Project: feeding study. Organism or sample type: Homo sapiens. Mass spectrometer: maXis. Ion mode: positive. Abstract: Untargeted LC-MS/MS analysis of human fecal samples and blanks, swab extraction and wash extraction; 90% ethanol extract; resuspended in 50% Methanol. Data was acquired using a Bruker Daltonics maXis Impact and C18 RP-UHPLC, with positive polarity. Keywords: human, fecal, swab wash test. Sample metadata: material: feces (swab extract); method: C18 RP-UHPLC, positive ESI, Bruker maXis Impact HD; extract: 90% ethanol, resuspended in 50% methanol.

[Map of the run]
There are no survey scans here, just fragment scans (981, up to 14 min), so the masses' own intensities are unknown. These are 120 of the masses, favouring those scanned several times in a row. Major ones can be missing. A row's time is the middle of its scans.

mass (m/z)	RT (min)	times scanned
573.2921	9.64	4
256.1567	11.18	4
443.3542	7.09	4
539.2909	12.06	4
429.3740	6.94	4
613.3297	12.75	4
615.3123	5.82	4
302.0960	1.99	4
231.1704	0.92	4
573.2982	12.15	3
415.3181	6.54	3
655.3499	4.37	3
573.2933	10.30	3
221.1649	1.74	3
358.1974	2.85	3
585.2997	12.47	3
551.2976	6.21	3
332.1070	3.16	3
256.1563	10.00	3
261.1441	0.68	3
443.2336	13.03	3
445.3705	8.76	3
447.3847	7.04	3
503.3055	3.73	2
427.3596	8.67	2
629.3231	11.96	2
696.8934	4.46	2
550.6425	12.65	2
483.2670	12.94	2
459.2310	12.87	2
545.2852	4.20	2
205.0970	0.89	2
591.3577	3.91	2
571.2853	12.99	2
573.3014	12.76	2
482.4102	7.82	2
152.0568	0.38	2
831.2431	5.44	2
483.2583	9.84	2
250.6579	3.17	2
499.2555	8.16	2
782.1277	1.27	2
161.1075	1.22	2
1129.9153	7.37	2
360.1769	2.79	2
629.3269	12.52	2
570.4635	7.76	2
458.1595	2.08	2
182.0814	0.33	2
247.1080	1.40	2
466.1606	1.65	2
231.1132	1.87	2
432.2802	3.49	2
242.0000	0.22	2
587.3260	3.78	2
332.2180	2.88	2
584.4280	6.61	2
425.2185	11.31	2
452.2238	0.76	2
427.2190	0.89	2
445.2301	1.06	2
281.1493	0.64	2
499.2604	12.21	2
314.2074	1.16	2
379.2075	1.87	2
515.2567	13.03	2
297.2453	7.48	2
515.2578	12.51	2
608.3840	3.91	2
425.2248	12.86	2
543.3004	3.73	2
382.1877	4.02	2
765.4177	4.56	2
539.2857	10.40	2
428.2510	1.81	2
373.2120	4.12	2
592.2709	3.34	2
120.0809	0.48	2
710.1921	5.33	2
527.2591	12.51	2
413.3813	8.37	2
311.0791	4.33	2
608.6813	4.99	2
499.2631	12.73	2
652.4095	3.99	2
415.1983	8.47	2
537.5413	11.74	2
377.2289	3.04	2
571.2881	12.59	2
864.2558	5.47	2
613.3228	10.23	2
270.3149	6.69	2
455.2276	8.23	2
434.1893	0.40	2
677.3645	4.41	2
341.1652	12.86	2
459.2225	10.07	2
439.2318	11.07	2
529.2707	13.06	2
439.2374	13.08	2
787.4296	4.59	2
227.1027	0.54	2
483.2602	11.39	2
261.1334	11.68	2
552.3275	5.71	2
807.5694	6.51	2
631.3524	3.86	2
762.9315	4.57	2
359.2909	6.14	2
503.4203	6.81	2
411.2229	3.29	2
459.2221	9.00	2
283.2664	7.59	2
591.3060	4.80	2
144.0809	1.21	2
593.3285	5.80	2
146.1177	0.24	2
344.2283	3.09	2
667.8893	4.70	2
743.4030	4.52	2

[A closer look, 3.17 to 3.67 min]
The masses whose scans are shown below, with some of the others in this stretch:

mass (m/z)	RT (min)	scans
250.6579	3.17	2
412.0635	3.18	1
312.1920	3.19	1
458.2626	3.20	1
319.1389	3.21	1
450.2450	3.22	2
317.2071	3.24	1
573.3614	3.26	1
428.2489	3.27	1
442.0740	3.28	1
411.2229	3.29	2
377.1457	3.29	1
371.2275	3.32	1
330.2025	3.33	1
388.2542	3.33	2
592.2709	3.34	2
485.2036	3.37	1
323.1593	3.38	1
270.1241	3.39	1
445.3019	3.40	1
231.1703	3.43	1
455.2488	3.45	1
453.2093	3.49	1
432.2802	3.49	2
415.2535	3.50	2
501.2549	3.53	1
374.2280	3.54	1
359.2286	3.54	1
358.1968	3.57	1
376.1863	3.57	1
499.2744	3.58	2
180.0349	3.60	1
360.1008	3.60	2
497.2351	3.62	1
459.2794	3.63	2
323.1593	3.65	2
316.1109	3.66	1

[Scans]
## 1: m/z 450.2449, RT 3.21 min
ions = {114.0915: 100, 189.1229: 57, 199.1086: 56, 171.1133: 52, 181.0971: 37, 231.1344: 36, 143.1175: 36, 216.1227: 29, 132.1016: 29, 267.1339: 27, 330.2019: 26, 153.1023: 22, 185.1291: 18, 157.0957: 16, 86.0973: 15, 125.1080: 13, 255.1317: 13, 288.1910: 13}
Losses from the precursor: C6H10O5 to 288.1910. Small ions: 125.1080 C7H13N2+, 86.0973 C5H12N+. Often a marker: 86.0973 (leucine or isoleucine immonium); isomers are possible.

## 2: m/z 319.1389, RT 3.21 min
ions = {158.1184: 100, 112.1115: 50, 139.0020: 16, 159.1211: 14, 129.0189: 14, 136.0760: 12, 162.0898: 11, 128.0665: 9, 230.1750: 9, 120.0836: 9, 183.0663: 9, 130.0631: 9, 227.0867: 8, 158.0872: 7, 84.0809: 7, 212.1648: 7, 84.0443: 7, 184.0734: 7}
Tentative composition C15H19N4O4+. This spectrum alone may not be enough to confirm it.

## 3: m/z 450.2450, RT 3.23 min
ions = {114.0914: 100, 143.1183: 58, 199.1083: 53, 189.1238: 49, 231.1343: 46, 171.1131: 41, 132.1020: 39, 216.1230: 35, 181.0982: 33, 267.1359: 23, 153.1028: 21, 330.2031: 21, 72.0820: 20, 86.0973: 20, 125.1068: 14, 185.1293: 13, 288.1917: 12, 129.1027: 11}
Losses from the precursor: C6H10O5 to 288.1917. Small ions: 86.0973 C5H12N+, 72.0820 C4H10N+. Often a marker: 86.0973 (leucine or isoleucine immonium); isomers are possible.

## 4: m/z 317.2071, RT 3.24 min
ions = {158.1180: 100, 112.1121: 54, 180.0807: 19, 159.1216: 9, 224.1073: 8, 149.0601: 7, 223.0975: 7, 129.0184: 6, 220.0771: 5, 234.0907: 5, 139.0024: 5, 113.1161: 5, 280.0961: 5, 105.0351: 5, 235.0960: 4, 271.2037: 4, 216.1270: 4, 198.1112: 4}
Ion C15H29N2O5+, likely [M+H]+ of C15H28N2O5; structure open. Class: Carboxylic acids and derivatives.
Peak formulas, by exact mass: 271.2037 = C14H27N2O3+ (loss of CH2O2) | 158.1180 = C8H16NO2+ | 149.0601 = C9H9O2+ | 129.0184 = C5H5O4+ | 112.1121 = C7H14N+

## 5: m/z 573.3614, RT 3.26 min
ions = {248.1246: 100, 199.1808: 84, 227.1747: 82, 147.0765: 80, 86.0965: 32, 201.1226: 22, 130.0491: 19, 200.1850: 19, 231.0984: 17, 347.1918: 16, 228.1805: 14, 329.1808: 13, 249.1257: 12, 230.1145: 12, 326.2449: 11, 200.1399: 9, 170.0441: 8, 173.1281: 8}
[M+H]+ of C26H48N6O8; a weak lead is CCC(C)C(NC(=O)C(N)CC(C)C)C(=O)NC(C(=O)NC(C(=O)NC(CCC(N)=O)C(=O)O)C(C)O)C(C)C or something close to it.
Ranked candidates for C26H48N6O8 [M+H]+: CCC(C)C(NC(=O)C(N)CC(C)C)C(=O)NC(C(=O)NC(C(=O)NC(CCC(N)=O)C(=O)O)C(C)O)C(C)C 25% | none of these 75%
Peak formulas, by exact mass: 347.1918 = C14H27N4O6+ | 329.1808 = C14H25N4O5+ | 326.2449 = C17H32N3O3+ | 248.1246 = C9H18N3O5+ | 230.1145 = C9H16N3O4+ | 227.1747 = C12H23N2O2+ | 201.1226 = C9H17N2O3+ | 200.1399 = C9H18N3O2+ | 199.1808 = C11H23N2O+ | 173.1281 = C8H17N2O2+ | 170.0441 = C7H8NO4+ | 147.0765 = C5H11N2O3+ | 130.0491 = C5H8NO3+ | 86.0965 = C5H12N+

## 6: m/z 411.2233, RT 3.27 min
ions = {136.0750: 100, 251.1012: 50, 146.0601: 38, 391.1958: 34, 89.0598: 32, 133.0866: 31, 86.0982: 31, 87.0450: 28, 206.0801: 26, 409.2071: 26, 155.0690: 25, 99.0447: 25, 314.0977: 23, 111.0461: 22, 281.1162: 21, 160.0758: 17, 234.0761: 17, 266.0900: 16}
Small ions: 133.0866 C6H13O3+, 99.0447 C5H7O2+, 89.0598 C4H9O2+, 87.0450 C4H7O2+. Often a marker: 133.0866 (polyethylene glycol unit), 89.0598 (polyethylene glycol unit); isomers are possible.

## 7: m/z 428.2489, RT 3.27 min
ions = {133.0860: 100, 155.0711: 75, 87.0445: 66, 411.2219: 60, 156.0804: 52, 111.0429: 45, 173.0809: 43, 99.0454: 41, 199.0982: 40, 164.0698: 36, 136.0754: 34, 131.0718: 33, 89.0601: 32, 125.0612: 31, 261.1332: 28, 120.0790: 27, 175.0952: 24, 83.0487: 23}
Losses from the precursor: NH3 to 411.2219. Small ions: 156.0804 C11H10N+, 89.0601 C4H9O2+, 87.0445 C4H7O2+. Often a marker: 89.0601 (polyethylene glycol unit); isomers are possible.

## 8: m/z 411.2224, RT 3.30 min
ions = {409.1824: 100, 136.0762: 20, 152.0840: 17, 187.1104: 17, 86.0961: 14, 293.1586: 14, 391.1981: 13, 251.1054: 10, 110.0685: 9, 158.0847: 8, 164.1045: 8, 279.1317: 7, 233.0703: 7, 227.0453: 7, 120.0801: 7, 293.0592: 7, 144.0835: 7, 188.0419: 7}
Small ions: 86.0961 C5H12N+.

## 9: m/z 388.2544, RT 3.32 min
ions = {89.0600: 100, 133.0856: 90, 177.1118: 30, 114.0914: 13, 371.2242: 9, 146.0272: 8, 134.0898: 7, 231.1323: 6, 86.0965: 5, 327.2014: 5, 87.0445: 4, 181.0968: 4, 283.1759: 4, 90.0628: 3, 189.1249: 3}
Likely Octaethylene glycol, OCCOCCOCCOCCOCCOCCOCCOCCO (C16H34O9, [M+NH4]+).
Ranked candidates for C16H34O9 [M+NH4]+: Octaethylene glycol, OCCOCCOCCOCCOCCOCCOCCOCCO 86% | none of these 14%
Peak formulas, by exact mass: 327.2014 = C14H31O8+ (piece *OCCOCCOCCOCCOCCOCCOCCO) | 177.1118 = C8H17O4+ (piece *CCOCCOCCOCCO) | 133.0856 = C6H13O3+ (piece *CCOCCOCCO) | 89.0600 = C4H9O2+ (piece *CCOCCO) | 87.0445 = C4H7O2+

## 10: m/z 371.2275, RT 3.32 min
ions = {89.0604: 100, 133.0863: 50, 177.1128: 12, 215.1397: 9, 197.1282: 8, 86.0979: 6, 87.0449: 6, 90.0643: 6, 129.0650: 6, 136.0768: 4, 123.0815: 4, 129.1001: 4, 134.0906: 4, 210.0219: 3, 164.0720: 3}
Comes out with scan 9, and together they fit one molecule, C16H34O9, as [M+NH4]+ there and [M+H]+ here. Likely Octaethylene glycol, OCCOCCOCCOCCOCCOCCOCCOCCO (C16H34O9, [M+H]+). Class: Organooxygen compounds.
Ranked candidates for C16H34O9 [M+H]+: Octaethylene glycol, OCCOCCOCCOCCOCCOCCOCCOCCO 87% | none of these 13%
Peak formulas, by exact mass: 177.1128 = C8H17O4+ (piece *CCOCCOCCOCCO) | 133.0863 = C6H13O3+ (piece *CCOCCOCCO) | 89.0604 = C4H9O2+ (piece *CCOCCO) | 87.0449 = C4H7O2+

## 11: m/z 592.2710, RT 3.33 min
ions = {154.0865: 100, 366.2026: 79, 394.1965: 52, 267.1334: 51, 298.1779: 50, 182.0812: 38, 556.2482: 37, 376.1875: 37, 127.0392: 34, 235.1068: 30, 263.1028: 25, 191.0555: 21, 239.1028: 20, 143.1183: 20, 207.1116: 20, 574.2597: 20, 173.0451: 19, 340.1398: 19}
Losses from the precursor: H2O to 574.2597, 2 H2O to 556.2482. Tentative formulas, best first: C25H42N3O13+, score 0.44.

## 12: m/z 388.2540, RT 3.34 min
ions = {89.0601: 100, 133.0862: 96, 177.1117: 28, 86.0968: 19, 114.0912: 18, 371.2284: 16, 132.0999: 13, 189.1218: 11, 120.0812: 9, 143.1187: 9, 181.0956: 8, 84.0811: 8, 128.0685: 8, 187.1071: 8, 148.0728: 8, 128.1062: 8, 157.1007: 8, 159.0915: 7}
[M+NH4]+ of C16H34O9; best candidate, uncertain: Octaethylene glycol, OCCOCCOCCOCCOCCOCCOCCOCCO.
Ranked candidates for C16H34O9 [M+NH4]+: Octaethylene glycol, OCCOCCOCCOCCOCCOCCOCCOCCO 65% | none of these 35%
Peak formulas, by exact mass: 371.2284 = C16H35O9+ (loss of NH3) | 177.1117 = C8H17O4+ | 157.1007 = C12H13+ | 133.0862 = C6H13O3+ | 89.0601 = C4H9O2+

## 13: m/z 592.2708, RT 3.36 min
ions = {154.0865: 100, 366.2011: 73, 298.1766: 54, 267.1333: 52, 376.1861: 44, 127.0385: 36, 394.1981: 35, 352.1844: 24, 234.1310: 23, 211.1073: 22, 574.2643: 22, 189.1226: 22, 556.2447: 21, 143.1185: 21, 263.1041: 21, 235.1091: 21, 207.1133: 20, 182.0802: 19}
Small ions: 143.1185 C7H15N2O+.

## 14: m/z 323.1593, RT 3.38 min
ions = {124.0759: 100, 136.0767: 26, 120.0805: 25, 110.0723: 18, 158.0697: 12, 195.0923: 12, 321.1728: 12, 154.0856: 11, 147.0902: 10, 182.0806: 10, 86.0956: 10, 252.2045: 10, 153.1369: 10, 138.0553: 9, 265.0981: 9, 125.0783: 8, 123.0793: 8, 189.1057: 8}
Composition C16H23N2O5+; not identified further. This scan alone may not settle the call.
Peak formulas, by exact mass: 195.0923 = C13H11N2+ | 182.0806 = C9H12NO3+ | 154.0856 = C8H12NO2+ | 138.0553 = C7H8NO2+ | 136.0767 = C8H10NO+ | 124.0759 = C7H10NO+ | 123.0793 = C8H11O+ | 120.0805 = C8H10N+ | 86.0956 = C5H12N+

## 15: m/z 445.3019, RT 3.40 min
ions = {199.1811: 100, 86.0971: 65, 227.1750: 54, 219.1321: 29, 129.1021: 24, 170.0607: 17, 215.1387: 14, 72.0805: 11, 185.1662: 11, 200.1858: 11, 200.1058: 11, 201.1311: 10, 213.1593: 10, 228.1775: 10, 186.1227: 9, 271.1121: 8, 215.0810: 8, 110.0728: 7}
Tentative composition C21H41N4O6+.
Peak formulas, by exact mass: 227.1750 = C12H23N2O2+ | 219.1321 = C9H19N2O4+ | 215.1387 = C10H19N2O3+ | 215.0810 = C12H11N2O2+ | 213.1593 = C11H21N2O2+ | 199.1811 = C11H23N2O+ | 186.1227 = C8H16N3O2+ | 185.1662 = C10H21N2O+ | 170.0607 = C11H8NO+ | 129.1021 = C6H13N2O+ | 86.0971 = C5H12N+ | 72.0805 = C4H10N+

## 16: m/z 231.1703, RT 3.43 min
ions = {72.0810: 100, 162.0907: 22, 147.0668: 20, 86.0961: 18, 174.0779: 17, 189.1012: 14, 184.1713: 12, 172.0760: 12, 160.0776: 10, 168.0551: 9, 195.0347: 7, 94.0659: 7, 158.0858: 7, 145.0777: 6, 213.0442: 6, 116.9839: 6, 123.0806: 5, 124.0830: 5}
Ion C11H23N2O3+, likely [M+H]+ of C11H22N2O3; structure open.
Ranked candidates for C11H22N2O3 [M+H]+: Valylleucine, CC(C)CC(NC(=O)C(N)C(C)C)C(=O)O 13% | ValylIsoleucine, CCC(C)C(NC(=O)C(N)C(C)C)C(=O)O 4% | none of these 83%
Peak formulas, by exact mass: 123.0806 = C8H11O+ | 94.0659 = C6H8N+ | 86.0961 = C5H12N+ | 72.0810 = C4H10N+

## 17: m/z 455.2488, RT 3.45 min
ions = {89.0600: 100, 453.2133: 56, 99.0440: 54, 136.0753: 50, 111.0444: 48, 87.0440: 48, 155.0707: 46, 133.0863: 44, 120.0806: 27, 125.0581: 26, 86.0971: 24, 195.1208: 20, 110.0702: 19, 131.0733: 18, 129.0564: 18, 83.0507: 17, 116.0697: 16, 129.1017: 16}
Small ions: 120.0806 C8H10N+, 116.0697 C5H10NO2+, 89.0600 C4H9O2+, 87.0440 C4H7O2+, 86.0971 C5H12N+. Often a marker: 120.0806 (phenylalanine immonium), 89.0600 (polyethylene glycol unit), 86.0971 (leucine or isoleucine immonium); isomers are possible.

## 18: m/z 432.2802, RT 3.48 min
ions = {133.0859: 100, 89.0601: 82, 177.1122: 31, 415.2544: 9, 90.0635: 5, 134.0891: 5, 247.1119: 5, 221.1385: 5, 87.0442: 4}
Likely Nonaethylene glycol, OCCOCCOCCOCCOCCOCCOCCOCCOCCO (C18H38O10, [M+NH4]+).
Ranked candidates for C18H38O10 [M+NH4]+: Nonaethylene glycol, OCCOCCOCCOCCOCCOCCOCCOCCOCCO 87% | none of these 13%
Peak formulas, by exact mass: 415.2544 = C18H39O10+ (loss of NH3) | 221.1385 = C10H21O5+ (piece *CCOCCOCCOCCOCCO) | 177.1122 = C8H17O4+ (piece *CCOCCOCCOCCO) | 133.0859 = C6H13O3+ (piece *CCOCCOCCO) | 89.0601 = C4H9O2+ (piece *CCOCCO)

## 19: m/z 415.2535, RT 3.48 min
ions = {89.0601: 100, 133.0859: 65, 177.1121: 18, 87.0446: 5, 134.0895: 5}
Elutes with scan 18, and the two masses fit one molecule, C18H38O10, as [M+NH4]+ there and [M+H]+ here. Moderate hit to Nonaethylene glycol, OCCOCCOCCOCCOCCOCCOCCOCCOCCO; C18H38O10 as [M+H]+. The formula is firmer than the structure.
Peak formulas, by exact mass: 177.1121 = C8H17O4+ | 133.0859 = C6H13O3+ | 89.0601 = C4H9O2+ | 87.0446 = C4H7O2+

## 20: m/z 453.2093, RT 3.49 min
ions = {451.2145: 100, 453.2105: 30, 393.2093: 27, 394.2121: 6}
Comes out with scan 18, and together they fit one molecule, C18H38O10, as [M+NH4]+ there and [M+K]+ here. So this ion is probably C18H38KO10+.

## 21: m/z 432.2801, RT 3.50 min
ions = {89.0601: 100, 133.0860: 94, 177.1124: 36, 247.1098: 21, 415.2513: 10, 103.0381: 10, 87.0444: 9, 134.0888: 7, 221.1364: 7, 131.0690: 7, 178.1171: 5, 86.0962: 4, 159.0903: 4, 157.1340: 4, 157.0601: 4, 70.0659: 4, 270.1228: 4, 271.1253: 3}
Likely Nonaethylene glycol, OCCOCCOCCOCCOCCOCCOCCOCCOCCO (C18H38O10, [M+NH4]+). Class: Organooxygen compounds.
Ranked candidates for C18H38O10 [M+NH4]+: Nonaethylene glycol, OCCOCCOCCOCCOCCOCCOCCOCCOCCO 84% | none of these 16%
Peak formulas, by exact mass: 415.2513 = C18H39O10+ (loss of NH3) | 177.1124 = C8H17O4+ (piece *CCOCCOCCOCCO) | 133.0860 = C6H13O3+ (piece *CCOCCOCCO) | 131.0690 = C6H11O3+ | 103.0381 = C4H7O3+ | 89.0601 = C4H9O2+ (piece *CCOCCO) | 87.0444 = C4H7O2+

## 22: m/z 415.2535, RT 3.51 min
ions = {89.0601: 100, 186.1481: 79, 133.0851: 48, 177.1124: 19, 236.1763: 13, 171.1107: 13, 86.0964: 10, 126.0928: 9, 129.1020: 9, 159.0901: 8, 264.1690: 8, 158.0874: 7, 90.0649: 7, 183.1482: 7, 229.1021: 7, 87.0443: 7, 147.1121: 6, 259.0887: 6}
Appears at about the same time as scan 18, and the two masses fit one molecule, C18H38O10, as [M+NH4]+ there and [M+H]+ here. Going by this scan only: Small ions: 147.1121 C6H15N2O2+, 89.0601 C4H9O2+, 87.0443 C4H7O2+, 86.0964 C5H12N+. Often a marker: 89.0601 (polyethylene glycol unit); isomers are possible.

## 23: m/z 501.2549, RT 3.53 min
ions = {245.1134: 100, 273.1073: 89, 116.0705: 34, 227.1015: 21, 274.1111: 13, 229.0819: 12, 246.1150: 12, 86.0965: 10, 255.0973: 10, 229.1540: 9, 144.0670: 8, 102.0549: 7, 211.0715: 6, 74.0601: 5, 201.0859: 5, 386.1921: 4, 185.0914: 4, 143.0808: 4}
Ion C22H37N4O9+, likely [M+H]+ of C22H36N4O9; structure open.
Ranked candidates for C22H36N4O9 [M+H]+: CCC(C)C(NC(=O)C(CCC(=O)O)NC(=O)C(NC(C)=O)C(C)O)C(=O)N1CCCC1C(=O)O (in silico) 12% | none of these 88%
Peak formulas, by exact mass: 386.1921 = C17H28N3O7+ | 273.1073 = C11H17N2O6+ | 255.0973 = C11H15N2O5+ | 245.1134 = C10H17N2O5+ | 229.1540 = C11H21N2O3+ | 229.0819 = C9H13N2O5+ | 227.1015 = C10H15N2O4+ | 211.0715 = C9H11N2O4+ | 201.0859 = C8H13N2O4+ | 185.0914 = C8H13N2O3+ | 143.0808 = C6H11N2O2+ | 116.0705 = C5H10NO2+ | 102.0549 = C4H8NO2+ | 86.0965 = C5H12N+ | 74.0601 = C3H8NO+

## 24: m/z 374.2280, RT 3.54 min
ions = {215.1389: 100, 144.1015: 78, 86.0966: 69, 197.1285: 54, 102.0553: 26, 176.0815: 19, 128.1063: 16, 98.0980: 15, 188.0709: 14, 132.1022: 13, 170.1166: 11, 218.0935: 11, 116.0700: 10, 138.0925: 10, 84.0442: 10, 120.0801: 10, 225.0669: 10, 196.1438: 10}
Tentative composition C17H32N3O6+.
Ranked candidates for C17H31N3O6 [M+H]+: Ile-Glu-Ile, CCC(C)C(N)C(=O)NC(CCC(=O)O)C(=O)NC(C(=O)O)C(C)CC 15% | Ile-Glu-Leu, CCC(C)C(N)C(=O)NC(CCC(=O)O)C(=O)NC(CC(C)C)C(=O)O 7% | Leu-Glu-Leu, CC(C)CC(N)C(=O)NC(CCC(=O)O)C(=O)NC(CC(C)C)C(=O)O 6% | Glu-Ile-Leu, CCC(C)C(NC(=O)C(N)CCC(=O)O)C(=O)NC(CC(C)C)C(=O)O 6% | Leu-Glu-Ile, CCC(C)C(NC(=O)C(CCC(=O)O)NC(=O)C(N)CC(C)C)C(=O)O 5% | none of these 61%
Peak formulas, by exact mass: 215.1389 = C10H19N2O3+ | 197.1285 = C10H17N2O2+ | 196.1438 = C10H18N3O+ | 188.0709 = C11H10NO2+ | 176.0815 = C9H10N3O+ | 170.1166 = C9H16NO2+ | 144.1015 = C7H14NO2+ | 138.0925 = C8H12NO+ | 132.1022 = C6H14NO2+ | 128.1063 = C7H14NO+ | 120.0801 = C8H10N+ | 116.0700 = C5H10NO2+ | 102.0553 = C4H8NO2+ | 86.0966 = C5H12N+ | 84.0442 = C4H6NO+

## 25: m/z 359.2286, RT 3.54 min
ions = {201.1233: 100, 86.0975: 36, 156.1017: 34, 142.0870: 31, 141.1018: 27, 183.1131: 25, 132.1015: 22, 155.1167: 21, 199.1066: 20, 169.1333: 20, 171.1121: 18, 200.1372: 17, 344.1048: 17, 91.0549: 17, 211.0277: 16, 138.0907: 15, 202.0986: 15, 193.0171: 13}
[M+H]+ of C16H30N4O5; a weak lead is Asn-Ile-Leu, CCC(C)C(NC(=O)C(N)CC(N)=O)C(=O)NC(CC(C)C)C(=O)O or something close to it. This scan alone may not settle the call.
Peak formulas, by exact mass: 201.1233 = C9H17N2O3+ | 199.1066 = C9H15N2O3+ | 183.1131 = C9H15N2O2+ | 171.1121 = C8H15N2O2+ | 169.1333 = C9H17N2O+ | 156.1017 = C8H14NO2+ | 155.1167 = C8H15N2O+ | 142.0870 = C7H12NO2+ | 141.1018 = C7H13N2O+ | 138.0907 = C8H12NO+ | 132.1015 = C6H14NO2+ | 91.0549 = C7H7+ | 86.0975 = C5H12N+

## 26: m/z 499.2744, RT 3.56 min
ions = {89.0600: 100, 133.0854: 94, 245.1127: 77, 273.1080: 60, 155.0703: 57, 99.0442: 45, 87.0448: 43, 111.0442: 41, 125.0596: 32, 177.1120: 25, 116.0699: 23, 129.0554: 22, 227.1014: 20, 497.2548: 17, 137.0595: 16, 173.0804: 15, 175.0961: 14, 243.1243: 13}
Ion C22H43O12+, likely [M+H]+ of C22H42O12; structure open.
Ranked candidates for C22H42O12 [M+H]+: OCCOCCOCCOCCOC1COC2C(OCCOCCOCCOCCO)COC12 23% | O=C(CCCCC(=O)OCCOCCOCCOCCO)OCCOCCOCCOCCO 22% | none of these 55%
Peak formulas, by exact mass: 243.1243 = C12H19O5+ | 177.1120 = C8H17O4+ | 175.0961 = C8H15O4+ | 173.0804 = C8H13O4+ | 155.0703 = C8H11O3+ | 137.0595 = C8H9O2+ | 133.0854 = C6H13O3+ | 129.0554 = C6H9O3+ | 125.0596 = C7H9O2+ | 111.0442 = C6H7O2+ | 99.0442 = C5H7O2+ | 89.0600 = C4H9O2+ | 87.0448 = C4H7O2+

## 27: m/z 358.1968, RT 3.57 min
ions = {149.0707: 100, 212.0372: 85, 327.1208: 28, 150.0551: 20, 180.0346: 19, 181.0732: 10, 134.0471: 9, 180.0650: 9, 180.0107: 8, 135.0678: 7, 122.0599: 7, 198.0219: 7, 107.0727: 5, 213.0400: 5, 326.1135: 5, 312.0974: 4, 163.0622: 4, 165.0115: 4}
Reads as metal adduct ion.

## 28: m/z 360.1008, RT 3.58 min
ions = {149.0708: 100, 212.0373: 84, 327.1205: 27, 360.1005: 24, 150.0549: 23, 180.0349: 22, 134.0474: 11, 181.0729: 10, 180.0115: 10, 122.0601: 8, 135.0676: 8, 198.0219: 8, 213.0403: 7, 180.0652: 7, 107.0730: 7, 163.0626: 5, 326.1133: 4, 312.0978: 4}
Neutral formula C17H17N3O4S ([M+H]+); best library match Omeprazole sulfide 5-carboxylic acid, SMILES OC(=O)c1cnc(CSc2nc3cc(OC)ccc3[nH]2)c(C)c1OC.
Peak formulas, by exact mass: 360.1005 = C17H18N3O4S+ precursor | 326.1133 = C17H16N3O4+ (loss of H2S) | 312.0978 = C16H14N3O4+ (loss of CH4S) | 212.0373 = C9H10NO3S+ (piece *SCc1ncc(C(=O)O)c(OC)c1C) | 180.0652 = C9H10NO3+ (piece *Cc1ncc(C(=O)O)c(OC)c1C) | 150.0549 = C8H8NO2+ | 149.0708 = C8H9N2O+ (piece *c1nc2cc(OC)ccc2[nH]1) | 122.0601 = C7H8NO+

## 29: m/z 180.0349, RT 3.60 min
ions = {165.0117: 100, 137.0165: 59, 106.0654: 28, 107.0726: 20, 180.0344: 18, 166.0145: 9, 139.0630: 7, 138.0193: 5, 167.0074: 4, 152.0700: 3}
Small ions: 106.0654 C7H8N+.

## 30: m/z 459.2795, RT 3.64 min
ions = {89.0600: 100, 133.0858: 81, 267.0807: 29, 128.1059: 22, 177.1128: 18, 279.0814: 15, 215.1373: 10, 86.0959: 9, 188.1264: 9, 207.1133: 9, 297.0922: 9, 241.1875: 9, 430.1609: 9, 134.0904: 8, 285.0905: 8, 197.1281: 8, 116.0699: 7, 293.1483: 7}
Likely decaethylene glycol, OCCOCCOCCOCCOCCOCCOCCOCCOCCOCCO (C20H42O11, [M+H]+). Class: Organooxygen compounds. This scan alone may not settle the call.
Ranked candidates for C20H42O11 [M+H]+: decaethylene glycol, OCCOCCOCCOCCOCCOCCOCCOCCOCCOCCO 79% | none of these 21%
Peak formulas, by exact mass: 177.1128 = C8H17O4+ (piece *CCOCCOCCOCCO) | 133.0858 = C6H13O3+ (piece *CCOCCOCCO) | 89.0600 = C4H9O2+ (piece *CCOCCO)

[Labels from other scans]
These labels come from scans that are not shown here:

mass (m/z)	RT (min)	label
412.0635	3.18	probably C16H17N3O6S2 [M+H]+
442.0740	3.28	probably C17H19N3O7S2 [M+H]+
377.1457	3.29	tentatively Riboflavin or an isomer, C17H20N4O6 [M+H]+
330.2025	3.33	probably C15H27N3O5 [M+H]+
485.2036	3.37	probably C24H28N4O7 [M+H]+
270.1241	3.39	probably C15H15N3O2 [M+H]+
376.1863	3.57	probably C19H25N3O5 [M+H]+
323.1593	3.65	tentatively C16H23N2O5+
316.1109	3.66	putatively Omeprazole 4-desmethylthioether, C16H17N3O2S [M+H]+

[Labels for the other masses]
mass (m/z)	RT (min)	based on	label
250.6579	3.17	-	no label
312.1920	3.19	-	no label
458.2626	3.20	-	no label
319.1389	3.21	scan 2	tentatively C15H19N4O4+
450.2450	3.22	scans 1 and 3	no label
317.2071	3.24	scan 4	probably C15H28N2O5 [M+H]+
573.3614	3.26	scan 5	tentatively CCC(C)C(NC(=O)C(N)CC(C)C)C(=O)NC(C(=O)NC(C(=O)NC(CCC(N)=O)C(=O)O)C(C)O)C(C)C or an isomer, C26H48N6O8 [M+H]+
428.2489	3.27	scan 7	no label
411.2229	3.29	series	likely an ethoxylated polymer, in a series 44.026 Da apart in neutral mass
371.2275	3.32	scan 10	likely Octaethylene glycol, C16H34O9 [M+H]+, usually a lab contaminant
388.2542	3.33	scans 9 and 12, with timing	probably [M+NH4]+ of the molecule that gives 371.2275 (likely Octaethylene glycol), usually a lab contaminant
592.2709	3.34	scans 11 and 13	no label
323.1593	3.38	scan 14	probably C16H23N2O5+
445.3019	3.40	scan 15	tentatively C21H41N4O6+
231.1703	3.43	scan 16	probably C11H22N2O3 [M+H]+
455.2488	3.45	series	likely an ethoxylated polymer, in a series 44.026 Da apart in neutral mass
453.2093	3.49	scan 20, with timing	probably [M+K]+ of the molecule that gives 432.2802 (likely Nonaethylene glycol), usually a lab contaminant
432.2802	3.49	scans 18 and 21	likely Nonaethylene glycol, C18H38O10 [M+NH4]+, usually a lab contaminant
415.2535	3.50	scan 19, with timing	probably [M+H]+ of the molecule that gives 432.2802 (likely Nonaethylene glycol), usually a lab contaminant
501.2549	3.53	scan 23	probably C22H36N4O9 [M+H]+
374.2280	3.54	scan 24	tentatively C17H32N3O6+
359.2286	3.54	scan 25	tentatively Asn-Ile-Leu or an isomer, C16H30N4O5 [M+H]+
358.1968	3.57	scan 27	probably a metal adduct ion
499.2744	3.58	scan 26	probably C22H42O12 [M+H]+, in a PEG-type series, so probably a contaminant
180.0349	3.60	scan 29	no label
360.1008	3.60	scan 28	putatively Omeprazole sulfide 5-carboxylic acid, C17H17N3O4S [M+H]+
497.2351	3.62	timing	probably [M+K]+ of the molecule that gives 459.2794 (likely decaethylene glycol), usually a lab contaminant
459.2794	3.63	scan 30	likely decaethylene glycol, C20H42O11 [M+H]+, usually a lab contaminant

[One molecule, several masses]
- At 3.32 min, 2 masses probably come from one molecule, likely Octaethylene glycol (C16H34O9), usually a lab contaminant: 371.2275 [M+H]+ and 388.2542 [M+NH4]+.
- At 3.49 min, 3 masses probably come from one molecule, likely Nonaethylene glycol (C18H38O10), usually a lab contaminant: 432.2802 [M+NH4]+, 415.2535 [M+H]+ and 453.2093 [M+K]+.
- At 3.63 min, 2 masses probably come from one molecule, likely decaethylene glycol (C20H42O11), usually a lab contaminant: 459.2794 [M+H]+ and 497.2351 [M+K]+.